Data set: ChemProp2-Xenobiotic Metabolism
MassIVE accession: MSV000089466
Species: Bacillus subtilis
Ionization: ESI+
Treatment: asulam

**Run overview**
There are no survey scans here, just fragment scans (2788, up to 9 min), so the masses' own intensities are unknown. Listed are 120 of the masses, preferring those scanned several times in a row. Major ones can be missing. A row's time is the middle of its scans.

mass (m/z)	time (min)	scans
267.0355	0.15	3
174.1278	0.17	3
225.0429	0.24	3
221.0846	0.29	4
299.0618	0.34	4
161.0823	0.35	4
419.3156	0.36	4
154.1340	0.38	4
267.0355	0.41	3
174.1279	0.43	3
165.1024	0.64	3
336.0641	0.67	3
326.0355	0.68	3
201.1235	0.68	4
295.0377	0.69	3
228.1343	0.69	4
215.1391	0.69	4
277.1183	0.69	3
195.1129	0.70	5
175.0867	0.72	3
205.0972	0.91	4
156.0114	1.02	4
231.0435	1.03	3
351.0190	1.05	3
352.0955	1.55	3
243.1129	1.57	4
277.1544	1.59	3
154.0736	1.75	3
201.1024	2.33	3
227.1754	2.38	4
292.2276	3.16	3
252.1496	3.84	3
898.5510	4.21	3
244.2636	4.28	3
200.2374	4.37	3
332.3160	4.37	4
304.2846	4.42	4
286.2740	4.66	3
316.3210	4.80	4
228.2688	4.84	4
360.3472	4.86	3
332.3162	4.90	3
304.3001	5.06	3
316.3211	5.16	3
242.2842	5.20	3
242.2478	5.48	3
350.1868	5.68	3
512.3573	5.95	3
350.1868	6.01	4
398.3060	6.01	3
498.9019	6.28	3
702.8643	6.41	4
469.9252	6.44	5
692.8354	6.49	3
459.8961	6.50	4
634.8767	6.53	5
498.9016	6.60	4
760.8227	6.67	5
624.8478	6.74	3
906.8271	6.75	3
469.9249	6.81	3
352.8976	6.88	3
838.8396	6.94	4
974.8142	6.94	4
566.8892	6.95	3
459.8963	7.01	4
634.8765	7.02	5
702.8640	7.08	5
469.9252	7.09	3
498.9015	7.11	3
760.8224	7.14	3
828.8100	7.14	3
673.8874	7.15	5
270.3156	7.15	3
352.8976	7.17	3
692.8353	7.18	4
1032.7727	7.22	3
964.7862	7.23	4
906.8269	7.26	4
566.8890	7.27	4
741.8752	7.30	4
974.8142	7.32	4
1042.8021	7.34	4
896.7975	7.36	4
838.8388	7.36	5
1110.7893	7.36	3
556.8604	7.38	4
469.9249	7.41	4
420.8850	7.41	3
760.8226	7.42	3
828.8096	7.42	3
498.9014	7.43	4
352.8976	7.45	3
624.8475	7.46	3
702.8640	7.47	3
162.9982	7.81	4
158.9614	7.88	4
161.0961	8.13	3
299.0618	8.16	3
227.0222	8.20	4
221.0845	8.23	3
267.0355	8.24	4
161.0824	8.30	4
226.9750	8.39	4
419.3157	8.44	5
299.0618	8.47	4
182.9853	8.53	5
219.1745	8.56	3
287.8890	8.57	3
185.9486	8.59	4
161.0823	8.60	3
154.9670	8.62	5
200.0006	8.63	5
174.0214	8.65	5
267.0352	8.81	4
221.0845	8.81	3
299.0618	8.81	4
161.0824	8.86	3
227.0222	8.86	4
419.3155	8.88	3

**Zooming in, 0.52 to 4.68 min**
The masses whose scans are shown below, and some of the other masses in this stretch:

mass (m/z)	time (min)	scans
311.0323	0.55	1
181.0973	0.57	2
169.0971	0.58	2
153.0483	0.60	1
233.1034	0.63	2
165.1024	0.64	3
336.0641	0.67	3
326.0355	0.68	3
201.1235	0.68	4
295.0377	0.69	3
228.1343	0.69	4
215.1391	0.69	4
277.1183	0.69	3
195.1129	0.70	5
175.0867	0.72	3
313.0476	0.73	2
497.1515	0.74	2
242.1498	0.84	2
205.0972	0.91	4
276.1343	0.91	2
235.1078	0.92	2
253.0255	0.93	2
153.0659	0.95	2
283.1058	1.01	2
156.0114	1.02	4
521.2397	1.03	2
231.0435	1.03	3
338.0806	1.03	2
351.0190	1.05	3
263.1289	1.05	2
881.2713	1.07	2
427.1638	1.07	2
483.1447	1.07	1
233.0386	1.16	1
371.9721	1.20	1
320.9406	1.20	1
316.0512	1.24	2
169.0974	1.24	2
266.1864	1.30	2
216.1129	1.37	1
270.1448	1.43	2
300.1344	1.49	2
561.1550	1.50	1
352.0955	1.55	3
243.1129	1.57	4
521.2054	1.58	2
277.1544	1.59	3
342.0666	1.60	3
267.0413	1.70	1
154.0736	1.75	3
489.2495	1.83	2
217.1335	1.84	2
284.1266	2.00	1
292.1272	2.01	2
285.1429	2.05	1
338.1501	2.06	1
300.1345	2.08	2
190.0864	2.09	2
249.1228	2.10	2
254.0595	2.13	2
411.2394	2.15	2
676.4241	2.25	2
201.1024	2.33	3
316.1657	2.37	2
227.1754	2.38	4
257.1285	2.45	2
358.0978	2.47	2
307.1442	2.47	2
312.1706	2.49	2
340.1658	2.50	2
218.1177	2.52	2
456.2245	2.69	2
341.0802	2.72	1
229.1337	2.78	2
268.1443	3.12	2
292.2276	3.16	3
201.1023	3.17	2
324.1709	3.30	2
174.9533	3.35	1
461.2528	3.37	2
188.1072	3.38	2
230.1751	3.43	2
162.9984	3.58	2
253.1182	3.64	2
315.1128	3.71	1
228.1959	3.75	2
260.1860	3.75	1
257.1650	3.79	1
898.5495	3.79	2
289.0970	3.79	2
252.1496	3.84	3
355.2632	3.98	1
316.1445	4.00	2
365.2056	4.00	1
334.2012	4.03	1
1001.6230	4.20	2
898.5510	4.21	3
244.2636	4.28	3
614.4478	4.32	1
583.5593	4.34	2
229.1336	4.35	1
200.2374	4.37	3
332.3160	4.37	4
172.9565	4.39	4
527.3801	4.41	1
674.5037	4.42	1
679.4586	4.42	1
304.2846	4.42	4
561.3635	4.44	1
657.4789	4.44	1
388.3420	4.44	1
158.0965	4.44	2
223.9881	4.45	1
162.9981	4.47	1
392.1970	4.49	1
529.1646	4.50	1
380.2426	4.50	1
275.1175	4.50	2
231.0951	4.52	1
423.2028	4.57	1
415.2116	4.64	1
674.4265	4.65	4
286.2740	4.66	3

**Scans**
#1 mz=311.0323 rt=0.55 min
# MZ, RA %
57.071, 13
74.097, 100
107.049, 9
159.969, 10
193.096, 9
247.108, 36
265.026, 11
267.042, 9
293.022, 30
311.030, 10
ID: Losses from the precursor: H2O to 293.022, CH2O2 to 265.026. Small ions: 107.049 C7H7O+. Formula: undetermined. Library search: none.

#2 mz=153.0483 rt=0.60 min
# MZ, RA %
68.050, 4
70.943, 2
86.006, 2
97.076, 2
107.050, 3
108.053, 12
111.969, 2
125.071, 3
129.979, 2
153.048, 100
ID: Formula: undetermined. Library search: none.

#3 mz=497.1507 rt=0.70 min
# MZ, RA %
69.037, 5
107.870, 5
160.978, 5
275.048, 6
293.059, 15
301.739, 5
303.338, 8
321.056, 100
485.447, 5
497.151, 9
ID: Tentative formulas, best first: C27H26N2NaO4S+ 0.12. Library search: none.

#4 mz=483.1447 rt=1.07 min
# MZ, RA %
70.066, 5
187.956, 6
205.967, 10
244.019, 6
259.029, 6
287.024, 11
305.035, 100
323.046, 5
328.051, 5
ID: Small ions: 70.066 C4H8N+. Formula: undetermined. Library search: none.

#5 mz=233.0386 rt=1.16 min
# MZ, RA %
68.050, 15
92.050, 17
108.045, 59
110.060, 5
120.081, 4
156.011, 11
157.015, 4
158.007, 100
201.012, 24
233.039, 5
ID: Losses from the precursor: CH4O to 201.012, C2H5NO2 to 158.007. Small ions: 108.045 C6H6NO+, 92.050 C6H6N+. Tentative formulas, best first: C11H9N2O2S+ 0.34. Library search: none.

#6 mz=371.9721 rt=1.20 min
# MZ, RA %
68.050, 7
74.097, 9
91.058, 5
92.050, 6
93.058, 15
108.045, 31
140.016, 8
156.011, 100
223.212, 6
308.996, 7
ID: Small ions: 108.045 C6H6NO+, 92.050 C6H6N+, 74.097 C4H12N+, 68.050 C4H6N+. Tentative formulas, best first: C8H11N3O8PS2+ 0.19; C14H15BrNO2S2+ 0.11. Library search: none.

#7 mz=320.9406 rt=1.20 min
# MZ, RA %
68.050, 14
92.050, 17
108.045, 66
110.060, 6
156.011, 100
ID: Small ions: 110.060 C6H8NO+, 108.045 C6H6NO+, 92.050 C6H6N+. Formula: undetermined. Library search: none.

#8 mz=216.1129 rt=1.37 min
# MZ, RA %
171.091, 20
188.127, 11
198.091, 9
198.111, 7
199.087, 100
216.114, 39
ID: Ion C12H14N3O+, likely [M+H]+ of C12H13N3O; structure open.
Peaks: m/z 216.114 C12H14N3O+ precursor | m/z 199.087 C12H11N2O+ (NH3 lost) | m/z 171.091 C11H11N2+ (CH3NO lost)

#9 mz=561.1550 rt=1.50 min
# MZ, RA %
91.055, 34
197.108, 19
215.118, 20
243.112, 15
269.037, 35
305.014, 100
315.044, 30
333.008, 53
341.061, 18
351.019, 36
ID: Small ions: 91.055 C7H7+. Formula: undetermined. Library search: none.

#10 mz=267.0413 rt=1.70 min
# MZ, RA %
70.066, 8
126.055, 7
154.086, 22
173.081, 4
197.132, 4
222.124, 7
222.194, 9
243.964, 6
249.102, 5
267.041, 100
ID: Formula: undetermined. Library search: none.

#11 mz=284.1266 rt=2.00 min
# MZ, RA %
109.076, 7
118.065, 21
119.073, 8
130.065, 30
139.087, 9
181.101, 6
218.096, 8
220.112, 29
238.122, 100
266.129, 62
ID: Losses from the precursor: CH2O2 to 238.122. Small ions: 139.087 C7H11N2O+, 130.065 C9H8N+, 118.065 C8H8N+, 109.076 C6H9N2+. Formula: undetermined. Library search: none.

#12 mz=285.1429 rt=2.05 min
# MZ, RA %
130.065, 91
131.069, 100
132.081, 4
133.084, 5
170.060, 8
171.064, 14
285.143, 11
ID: [M+H]+ of C16H17N3O2: cyclo(L-Trp-L-Pro), O=C1NC(Cc2c[nH]c3ccccc23)C(=O)N2CCCC12, or an isomer much like it. Class: Carboxylic acids and derivatives. What was isolated is the M+1 isotope of that ion.

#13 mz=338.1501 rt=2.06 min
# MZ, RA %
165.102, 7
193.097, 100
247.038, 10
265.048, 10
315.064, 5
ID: Ion C19H20N3O3+, likely [M+H]+ of C19H19N3O3; structure open.
Peaks: m/z 193.097 C10H13N2O2+ (C9H7NO lost) | m/z 165.102 C9H13N2O+ (C10H7NO2 lost)

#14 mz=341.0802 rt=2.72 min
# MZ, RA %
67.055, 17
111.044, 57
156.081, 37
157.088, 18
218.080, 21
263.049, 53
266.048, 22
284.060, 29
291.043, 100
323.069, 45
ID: Losses from the precursor: H2O to 323.069, C2H5NO2 to 266.048. Tentative formulas, best first: C14H17N2O6S+ 0.57. If right, neutral C14H16N2O6S, [M+H]+. Assuming C14H17N2O6S+: assigned ions: 323.069 C14H15N2O5S+, 291.043 C13H11N2O4S+, 284.060 C12H14NO5S+, 266.048 C12H12NO4S+, 263.049 C12H11N2O3S+, 156.081 C11H10N+, 111.044 C6H7O2+, 67.055 C5H7+. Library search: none.

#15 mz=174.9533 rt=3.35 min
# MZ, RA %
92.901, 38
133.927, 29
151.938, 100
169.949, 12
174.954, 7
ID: Reads as inorganic or metal-containing ion.

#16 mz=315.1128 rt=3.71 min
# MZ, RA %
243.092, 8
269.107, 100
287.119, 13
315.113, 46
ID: Ion C20H15N2O2+, likely [M+H]+ of C20H14N2O2; structure open.
Peaks: m/z 315.113 C20H15N2O2+ precursor | m/z 287.119 C19H15N2O+ (CO lost) | m/z 269.107 C19H13N2+ (CH2O2 lost) | m/z 243.092 C17H11N2+ (C3H4O2 lost)
Structure candidates for C20H14N2O2 [M+H]+, most likely first: O=C(O)c1cc2c([nH]c3ccccc32)c(C=Cc2ccccc2)n1: 0.49 | C=C(c1ccccc1)c1nc(C(=O)O)cc2c1[nH]c1ccccc12: 0.07 | other: 0.44

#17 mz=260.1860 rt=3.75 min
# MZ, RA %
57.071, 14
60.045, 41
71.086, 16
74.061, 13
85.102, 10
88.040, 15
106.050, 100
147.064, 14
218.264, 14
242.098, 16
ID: Composition C13H26NO4+; not identified further. Class: Carboxylic acids and derivatives.
Peaks: m/z 106.050 C3H8NO3+ (C10H18O lost) | m/z 88.040 C3H6NO2+ (C10H20O2 lost) | m/z 85.102 C6H13+ (C7H13NO4 lost) | m/z 74.061 C3H8NO+ (C10H18O3 lost) | m/z 71.086 C5H11+ (C8H15NO4 lost) | m/z 60.045 C2H6NO+ | m/z 57.071 C4H9+

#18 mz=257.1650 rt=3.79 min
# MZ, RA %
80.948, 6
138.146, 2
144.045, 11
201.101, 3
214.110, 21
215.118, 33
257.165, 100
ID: Ion C16H21N2O+, likely [M+H]+ of C16H20N2O; structure open.
Peaks: m/z 257.165 C16H21N2O+ precursor | m/z 215.118 C13H15N2O+ (C3H6 lost) | m/z 214.110 C13H14N2O+• | m/z 144.045 C9H6NO+ (C7H15N lost)

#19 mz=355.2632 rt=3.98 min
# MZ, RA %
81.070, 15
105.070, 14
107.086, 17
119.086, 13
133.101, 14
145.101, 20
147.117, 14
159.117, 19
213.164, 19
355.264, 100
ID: Composition C24H35O2+; not identified further. Class: Steroids and steroid derivatives.
Peaks: m/z 355.264 C24H35O2+ precursor | m/z 213.164 C16H21+ (C8H14O2 lost) | m/z 159.117 C12H15+ (C12H20O2 lost) | m/z 147.117 C11H15+ | m/z 145.101 C11H13+ | m/z 133.101 C10H13+ | m/z 119.086 C9H11+ | m/z 107.086 C8H11+ | m/z 105.070 C8H9+ | m/z 81.070 C6H9+
Structure candidates for C24H38O4 [M+H-2H2O]+, most likely first: Apocholic acid, CC(CCC(=O)O)C1CCC2=C3CCC4CC(O)CCC4(C)C3CC(O)C21C: 0.33 | CC(CCC(=O)O)C1CCC2C3C(O)CC4CCC=CC4(C)C3CC(O)C12C: 0.11 | other: 0.56

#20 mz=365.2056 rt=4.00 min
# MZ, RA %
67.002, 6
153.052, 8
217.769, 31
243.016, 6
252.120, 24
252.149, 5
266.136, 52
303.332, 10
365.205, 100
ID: Ion C17H30N2NaO5+, likely [M+Na]+ of C17H30N2O5; structure open. Class: Carboxylic acids and derivatives.
Peaks: m/z 365.205 C17H30N2NaO5+ precursor | m/z 266.136 C12H21NNaO4+ (C5H9NO lost) | m/z 252.120 C11H19NNaO4+ (C6H11NO lost) | m/z 153.052 C6H10NaO3+
Structure candidates for C17H30N2O5 [M+Na]+, most likely first: CCC(C)C(NC(=O)C(=O)CC(C)C)C(=O)NC(C(=O)O)C(C)C (in silico): 0.06 | CC(C)CC(=O)C(=O)NC(CC(C)C)C(=O)NC(C(=O)O)C(C)C (in silico): 0.06 | other: 0.88

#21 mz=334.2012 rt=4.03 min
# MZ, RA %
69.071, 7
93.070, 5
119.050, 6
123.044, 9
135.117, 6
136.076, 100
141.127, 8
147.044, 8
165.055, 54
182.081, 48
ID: Ion C19H28NO4+, likely [M+H]+ of C19H27NO4; structure open. Class: Carboxylic acids and derivatives.
Peaks: m/z 182.081 C9H12NO3+ (C10H16O lost) | m/z 165.055 C9H9O3+ (C10H19NO lost) | m/z 147.044 C9H7O2+ (C10H21NO2 lost) | m/z 141.127 C9H17O+ (C10H11NO3 lost) | m/z 136.076 C8H10NO+ (C11H18O3 lost) | m/z 135.117 C10H15+ (C9H13NO4 lost) | m/z 123.044 C7H7O2+ | m/z 119.050 C8H7O+ | m/z 93.070 C7H9+ | m/z 69.071 C5H9+

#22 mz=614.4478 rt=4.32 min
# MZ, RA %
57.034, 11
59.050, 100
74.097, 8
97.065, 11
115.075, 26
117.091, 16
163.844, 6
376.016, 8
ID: Ion C30H64NO11+, likely [M+NH4]+ of C30H60O11; structure open. Class: Organooxygen compounds.
Peaks: m/z 117.091 C6H13O2+ | m/z 115.075 C6H11O2+ | m/z 97.065 C6H9O+ | m/z 59.050 C3H7O+ | m/z 57.034 C3H5O+
Structure candidates for C30H60O11 [M+NH4]+, most likely first: CC(O)COC(C)COC(C)COC(C)COC(C)COC(C)COC(C)COC(C)COC(C)COCC1CO1 (in silico): 0.16 | CC(CO)OCC(C)OCC(C)OCC(C)OCC(C)OCC(C)OCC(C)OCC(C)OCC(C)OCC1CO1 (in silico): 0.06 | other: 0.78

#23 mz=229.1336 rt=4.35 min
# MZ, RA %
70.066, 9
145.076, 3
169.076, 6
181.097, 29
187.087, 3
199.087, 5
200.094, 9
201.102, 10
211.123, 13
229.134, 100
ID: Tentative composition C14H17N2O+.
Peaks: m/z 229.134 C14H17N2O+ precursor | m/z 211.123 C14H15N2+ (H2O lost) | m/z 201.102 C12H13N2O+ (C2H4 lost) | m/z 199.087 C12H11N2O+ (C2H6 lost) | m/z 187.087 C11H11N2O+ (C3H6 lost) | m/z 169.076 C11H9N2+ (C3H8O lost) | m/z 145.076 C9H9N2+ (C5H8O lost) | m/z 70.066 C4H8N+ (C10H9NO lost)

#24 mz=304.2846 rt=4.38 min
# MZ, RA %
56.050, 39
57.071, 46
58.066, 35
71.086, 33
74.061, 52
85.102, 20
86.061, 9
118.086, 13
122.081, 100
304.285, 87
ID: [M+H]+ of C17H37NO3; a weak lead is N,N-bis(2-hydroxyethyl)tridecan-1-amine oxide, CCCCCCCCCCCCC[N+]([O-])(CCO)CCO or something close to it.
Peaks: m/z 304.285 C17H38NO3+ precursor | m/z 122.081 C4H12NO3+ (C13H26 lost) | m/z 118.086 C5H12NO2+ (C12H26O lost) | m/z 86.061 C4H8NO+ | m/z 85.102 C6H13+ | m/z 74.061 C3H8NO+ | m/z 71.086 C5H11+ | m/z 58.066 C3H8N+ | m/z 57.071 C4H9+ | m/z 56.050 C3H6N+

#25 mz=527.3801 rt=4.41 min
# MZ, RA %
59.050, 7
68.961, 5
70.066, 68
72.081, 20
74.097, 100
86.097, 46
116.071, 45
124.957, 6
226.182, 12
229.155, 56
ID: Small ions: 116.071 C5H10NO2+, 74.097 C4H12N+. Formula: undetermined. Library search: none.

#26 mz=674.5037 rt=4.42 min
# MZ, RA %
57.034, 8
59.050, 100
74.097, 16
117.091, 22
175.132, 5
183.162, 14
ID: [M+NH4]+ of C33H68O12, probably PPG (11), CC(O)COC(C)COC(C)COC(C)COC(C)COC(C)COC(C)COC(C)COC(C)COC(C)COC(C)CO. Class: Organooxygen compounds.
Peaks: m/z 117.091 C6H13O2+ | m/z 59.050 C3H7O+ | m/z 57.034 C3H5O+
Structure candidates for C33H68O12 [M+NH4]+, most likely first: PPG (11), CC(O)COC(C)COC(C)COC(C)COC(C)COC(C)COC(C)COC(C)COC(C)COC(C)COC(C)CO: 0.88 | other: 0.12

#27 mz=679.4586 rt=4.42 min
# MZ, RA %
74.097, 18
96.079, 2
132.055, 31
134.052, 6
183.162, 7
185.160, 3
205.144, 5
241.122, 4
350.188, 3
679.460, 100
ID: Comes out with scan 26, and the two masses fit one molecule, C33H68O12, as [M+NH4]+ there and [M+Na]+ here. [M+Na]+ of C33H68O12, probably PPG (11), CC(O)COC(C)COC(C)COC(C)COC(C)COC(C)COC(C)COC(C)COC(C)COC(C)COC(C)CO. Class: Organooxygen compounds. Another ion of the same compound would help confirm this.
Peaks: m/z 679.460 C33H68NaO12+ precursor | m/z 205.144 C10H21O4+

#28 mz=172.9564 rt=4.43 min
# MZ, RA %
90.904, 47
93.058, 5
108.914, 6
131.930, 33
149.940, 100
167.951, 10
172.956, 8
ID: Reads as inorganic or metal-containing ion.

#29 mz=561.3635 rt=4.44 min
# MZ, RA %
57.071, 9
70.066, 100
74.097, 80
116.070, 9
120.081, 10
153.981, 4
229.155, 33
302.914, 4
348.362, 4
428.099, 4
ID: Small ions: 120.081 C8H10N+, 116.070 C5H10NO2+. Formula: undetermined. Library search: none.

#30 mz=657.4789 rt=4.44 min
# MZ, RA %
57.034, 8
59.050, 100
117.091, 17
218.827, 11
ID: Comes out with scan 26, and together they fit one molecule, C33H68O12, as [M+NH4]+ there and [M+H]+ here. C33H68O12, seen as [M+H]+; assigned to PPG (11), CC(O)COC(C)COC(C)COC(C)COC(C)COC(C)COC(C)COC(C)COC(C)COC(C)COC(C)CO. Class: Organooxygen compounds.
Peaks: m/z 117.091 C6H13O2+ | m/z 59.050 C3H7O+ | m/z 57.034 C3H5O+
Structure candidates for C33H68O12 [M+H]+, most likely first: PPG (11), CC(O)COC(C)COC(C)COC(C)COC(C)COC(C)COC(C)COC(C)COC(C)COC(C)COC(C)CO: 0.95 | other: 0.05

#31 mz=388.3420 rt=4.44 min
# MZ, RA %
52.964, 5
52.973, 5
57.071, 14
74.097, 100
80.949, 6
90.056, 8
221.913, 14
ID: Composition C22H46NO4+; not identified further.
Peaks: m/z 90.056 C3H8NO2+ | m/z 74.097 C4H12N+ | m/z 57.071 C4H9+

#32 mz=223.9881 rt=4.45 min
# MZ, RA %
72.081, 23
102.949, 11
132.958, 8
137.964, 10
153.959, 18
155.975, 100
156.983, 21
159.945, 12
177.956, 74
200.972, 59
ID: Reads as inorganic or metal-containing ion.

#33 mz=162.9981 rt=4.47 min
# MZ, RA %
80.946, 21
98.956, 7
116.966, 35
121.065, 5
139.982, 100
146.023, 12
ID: Reads as inorganic or metal-containing ion.

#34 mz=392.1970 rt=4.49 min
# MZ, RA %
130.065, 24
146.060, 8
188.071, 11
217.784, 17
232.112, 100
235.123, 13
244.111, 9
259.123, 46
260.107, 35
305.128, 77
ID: Ion C23H26N3O3+, likely [M+H]+ of C23H25N3O3; structure open.
Peaks: m/z 305.128 C19H17N2O2+ (C4H9NO lost) | m/z 260.107 C18H14NO+ (C5H12N2O2 lost) | m/z 259.123 C18H15N2+ (C5H11NO3 lost) | m/z 235.123 C16H15N2+ (C7H11NO3 lost) | m/z 232.112 C17H14N+ (C6H12N2O3 lost) | m/z 188.071 C11H10NO2+ | m/z 146.060 C9H8NO+ | m/z 130.065 C9H8N+

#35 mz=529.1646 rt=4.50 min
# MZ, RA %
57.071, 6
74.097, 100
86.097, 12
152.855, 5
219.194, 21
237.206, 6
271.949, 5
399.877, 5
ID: Small ions: 86.097 C5H12N+, 74.097 C4H12N+. Formula: undetermined. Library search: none.

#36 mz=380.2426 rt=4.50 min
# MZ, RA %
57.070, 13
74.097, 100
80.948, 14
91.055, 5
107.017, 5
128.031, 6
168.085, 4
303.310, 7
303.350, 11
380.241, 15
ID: Tentative composition C21H34NO5+. Class: Carboxylic acids and derivatives. This scan alone may not settle the call.
Peaks: m/z 380.241 C21H34NO5+ precursor | m/z 91.055 C7H7+ | m/z 74.097 C4H12N+ | m/z 57.070 C4H9+

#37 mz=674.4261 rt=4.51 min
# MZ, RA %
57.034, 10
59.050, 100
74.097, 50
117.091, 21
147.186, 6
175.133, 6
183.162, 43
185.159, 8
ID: Small ions: 117.091 C6H13O2+, 74.097 C4H12N+. Formula: undetermined. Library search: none.

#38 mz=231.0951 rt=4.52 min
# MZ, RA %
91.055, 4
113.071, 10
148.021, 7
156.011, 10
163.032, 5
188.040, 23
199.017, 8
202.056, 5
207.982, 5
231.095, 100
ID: Losses from the precursor: C5H8 to 163.032. Small ions: 91.055 C7H7+. Formula: undetermined. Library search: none.

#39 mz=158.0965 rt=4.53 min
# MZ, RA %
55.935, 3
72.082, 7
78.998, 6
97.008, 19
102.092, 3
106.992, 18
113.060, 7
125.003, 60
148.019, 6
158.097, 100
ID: Formula: undetermined. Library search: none.

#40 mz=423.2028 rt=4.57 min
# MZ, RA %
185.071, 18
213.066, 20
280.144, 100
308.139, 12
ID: [M+H]+ of C23H26N4O4; a weak lead is CC(C)CC(NC(=O)c1cc2c(cn1)[nH]c1ccccc12)C(=O)N1CCCC1C(=O)O or something close to it. Class: Carboxylic acids and derivatives.
Peaks: m/z 308.139 C18H18N3O2+ (C5H9NO2 lost) | m/z 280.144 C17H18N3O+ (C6H9NO3 lost) | m/z 213.066 C12H9N2O2+ | m/z 185.071 C11H9N2O+

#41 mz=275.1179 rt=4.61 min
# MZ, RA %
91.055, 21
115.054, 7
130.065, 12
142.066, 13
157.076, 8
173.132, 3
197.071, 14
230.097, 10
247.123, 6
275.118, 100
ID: Ion C18H15N2O+, likely [M+H]+ of C18H14N2O; structure open.
Peaks: m/z 275.118 C18H15N2O+ precursor | m/z 247.123 C17H15N2+ (CO lost) | m/z 230.097 C17H12N+ (CH3NO lost) | m/z 197.071 C12H9N2O+ (C6H6 lost) | m/z 157.076 C10H9N2+ (C8H6O lost) | m/z 142.066 C10H8N+ (C8H7NO lost) | m/z 130.065 C9H8N+ (C9H7NO lost) | m/z 115.054 C9H7+ (C9H8N2O lost) | m/z 91.055 C7H7+ (C11H8N2O lost)

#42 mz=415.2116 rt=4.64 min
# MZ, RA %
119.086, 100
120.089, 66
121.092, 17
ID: Composition C24H31O6+; not identified further.
Peaks: m/z 119.086 C9H11+

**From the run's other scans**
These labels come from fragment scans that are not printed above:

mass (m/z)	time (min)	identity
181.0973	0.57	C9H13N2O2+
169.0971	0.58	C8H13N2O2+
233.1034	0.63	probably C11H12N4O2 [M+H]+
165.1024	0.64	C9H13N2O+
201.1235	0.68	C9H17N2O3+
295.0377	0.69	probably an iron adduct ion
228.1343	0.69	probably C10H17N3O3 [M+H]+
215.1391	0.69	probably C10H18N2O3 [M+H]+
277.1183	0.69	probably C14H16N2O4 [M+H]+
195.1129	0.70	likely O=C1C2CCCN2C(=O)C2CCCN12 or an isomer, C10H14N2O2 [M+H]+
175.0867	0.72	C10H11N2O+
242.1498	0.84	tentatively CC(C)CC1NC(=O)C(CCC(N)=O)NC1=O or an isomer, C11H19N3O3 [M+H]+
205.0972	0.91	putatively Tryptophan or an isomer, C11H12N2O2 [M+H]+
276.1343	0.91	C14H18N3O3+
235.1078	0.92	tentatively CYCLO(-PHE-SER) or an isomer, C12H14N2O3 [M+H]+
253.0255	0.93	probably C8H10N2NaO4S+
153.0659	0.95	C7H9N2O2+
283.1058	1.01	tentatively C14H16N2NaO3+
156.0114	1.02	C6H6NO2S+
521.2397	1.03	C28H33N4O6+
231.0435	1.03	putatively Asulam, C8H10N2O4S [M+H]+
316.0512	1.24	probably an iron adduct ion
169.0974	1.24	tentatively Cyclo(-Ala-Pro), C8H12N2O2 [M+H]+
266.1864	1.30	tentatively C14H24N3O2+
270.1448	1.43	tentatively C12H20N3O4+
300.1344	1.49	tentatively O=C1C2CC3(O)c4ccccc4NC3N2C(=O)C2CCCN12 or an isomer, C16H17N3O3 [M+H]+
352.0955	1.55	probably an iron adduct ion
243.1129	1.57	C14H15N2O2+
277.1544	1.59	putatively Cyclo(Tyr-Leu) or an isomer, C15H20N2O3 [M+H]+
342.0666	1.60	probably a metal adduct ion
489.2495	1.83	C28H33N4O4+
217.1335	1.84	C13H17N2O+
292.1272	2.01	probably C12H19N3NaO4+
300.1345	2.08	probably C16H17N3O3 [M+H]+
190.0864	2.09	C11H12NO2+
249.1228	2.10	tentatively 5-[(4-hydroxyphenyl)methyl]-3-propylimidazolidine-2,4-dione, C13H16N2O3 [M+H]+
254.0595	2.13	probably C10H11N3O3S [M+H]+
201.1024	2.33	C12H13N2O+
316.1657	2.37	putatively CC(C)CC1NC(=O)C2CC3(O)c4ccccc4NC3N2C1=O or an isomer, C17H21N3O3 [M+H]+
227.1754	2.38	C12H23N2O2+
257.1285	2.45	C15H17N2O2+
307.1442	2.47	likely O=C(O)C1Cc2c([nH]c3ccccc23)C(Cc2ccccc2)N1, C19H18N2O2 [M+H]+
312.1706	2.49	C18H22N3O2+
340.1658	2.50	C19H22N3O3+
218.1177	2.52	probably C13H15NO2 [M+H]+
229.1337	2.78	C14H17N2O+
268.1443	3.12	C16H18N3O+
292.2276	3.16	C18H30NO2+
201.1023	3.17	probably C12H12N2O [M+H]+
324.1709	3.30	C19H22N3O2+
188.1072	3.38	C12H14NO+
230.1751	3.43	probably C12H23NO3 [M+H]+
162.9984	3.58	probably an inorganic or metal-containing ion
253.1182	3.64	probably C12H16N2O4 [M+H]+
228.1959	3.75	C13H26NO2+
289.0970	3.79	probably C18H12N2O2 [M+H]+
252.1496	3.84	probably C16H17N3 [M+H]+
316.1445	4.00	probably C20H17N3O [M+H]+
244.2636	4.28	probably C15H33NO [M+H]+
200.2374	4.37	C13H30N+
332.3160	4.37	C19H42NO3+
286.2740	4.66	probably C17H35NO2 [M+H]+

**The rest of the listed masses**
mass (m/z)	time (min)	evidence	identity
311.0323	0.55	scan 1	unknown
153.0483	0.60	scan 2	unknown
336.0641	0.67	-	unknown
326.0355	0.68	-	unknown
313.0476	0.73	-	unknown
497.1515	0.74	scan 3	unknown
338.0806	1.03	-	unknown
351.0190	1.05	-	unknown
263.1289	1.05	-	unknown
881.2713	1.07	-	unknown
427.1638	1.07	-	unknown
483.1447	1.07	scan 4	unknown
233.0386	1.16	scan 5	unknown
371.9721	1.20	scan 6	unknown
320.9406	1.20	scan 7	unknown
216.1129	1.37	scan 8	probably C12H13N3O [M+H]+
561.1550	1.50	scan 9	unknown
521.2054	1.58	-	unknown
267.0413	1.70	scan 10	unknown
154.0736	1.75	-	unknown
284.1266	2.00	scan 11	unknown
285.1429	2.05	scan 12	perhaps an isotope peak of C16H18N3O2+
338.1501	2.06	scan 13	probably C19H19N3O3 [M+H]+
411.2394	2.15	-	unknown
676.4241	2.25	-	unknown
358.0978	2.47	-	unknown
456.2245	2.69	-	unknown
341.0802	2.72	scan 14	unknown
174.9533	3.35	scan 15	probably an inorganic or metal-containing ion
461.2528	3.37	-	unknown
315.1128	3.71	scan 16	probably C20H14N2O2 [M+H]+
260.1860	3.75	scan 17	C13H26NO4+
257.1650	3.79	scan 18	probably C16H20N2O [M+H]+
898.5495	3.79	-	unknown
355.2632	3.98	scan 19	C24H35O2+
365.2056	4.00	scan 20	probably C17H30N2O5 [M+Na]+
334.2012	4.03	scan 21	probably C19H27NO4 [M+H]+
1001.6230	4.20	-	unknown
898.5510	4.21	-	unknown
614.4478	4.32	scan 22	probably C30H60O11 [M+NH4]+
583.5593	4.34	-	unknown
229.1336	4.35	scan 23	tentatively C14H17N2O+
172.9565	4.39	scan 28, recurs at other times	probably an inorganic or metal-containing ion (perhaps background, or a peak's tail)
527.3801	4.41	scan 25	unknown
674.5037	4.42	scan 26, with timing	probably [M+NH4]+ of the molecule that gives 657.4789 (PPG (11)), usually a lab contaminant
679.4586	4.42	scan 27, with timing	probably [M+Na]+ of the molecule that gives 657.4789 (PPG (11)), usually a lab contaminant
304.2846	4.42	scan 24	tentatively N,N-bis(2-hydroxyethyl)tridecan-1-amine oxide or an isomer, C17H37NO3 [M+H]+, usually a lab contaminant
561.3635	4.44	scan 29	unknown
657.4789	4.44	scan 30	PPG (11), C33H68O12 [M+H]+, usually a lab contaminant
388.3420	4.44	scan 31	C22H46NO4+
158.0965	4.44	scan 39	unknown
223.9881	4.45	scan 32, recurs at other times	probably an inorganic or metal-containing ion (perhaps background, or a peak's tail)
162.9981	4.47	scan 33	probably an inorganic or metal-containing ion
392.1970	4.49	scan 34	probably C23H25N3O3 [M+H]+
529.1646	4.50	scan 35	unknown
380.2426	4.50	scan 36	tentatively C21H34NO5+
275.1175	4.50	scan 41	probably C18H14N2O [M+H]+
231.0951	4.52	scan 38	unknown
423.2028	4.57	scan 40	tentatively CC(C)CC(NC(=O)c1cc2c(cn1)[nH]c1ccccc12)C(=O)N1CCCC1C(=O)O or an isomer, C23H26N4O4 [M+H]+
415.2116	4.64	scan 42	C24H31O6+
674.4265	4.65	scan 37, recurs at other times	unknown (perhaps background, or a peak's tail)

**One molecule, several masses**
- At 4.44 min, 3 masses probably come from one molecule, PPG (11) (C33H68O12), usually a lab contaminant: 657.4789 [M+H]+, 679.4586 [M+Na]+ and 674.5037 [M+NH4]+.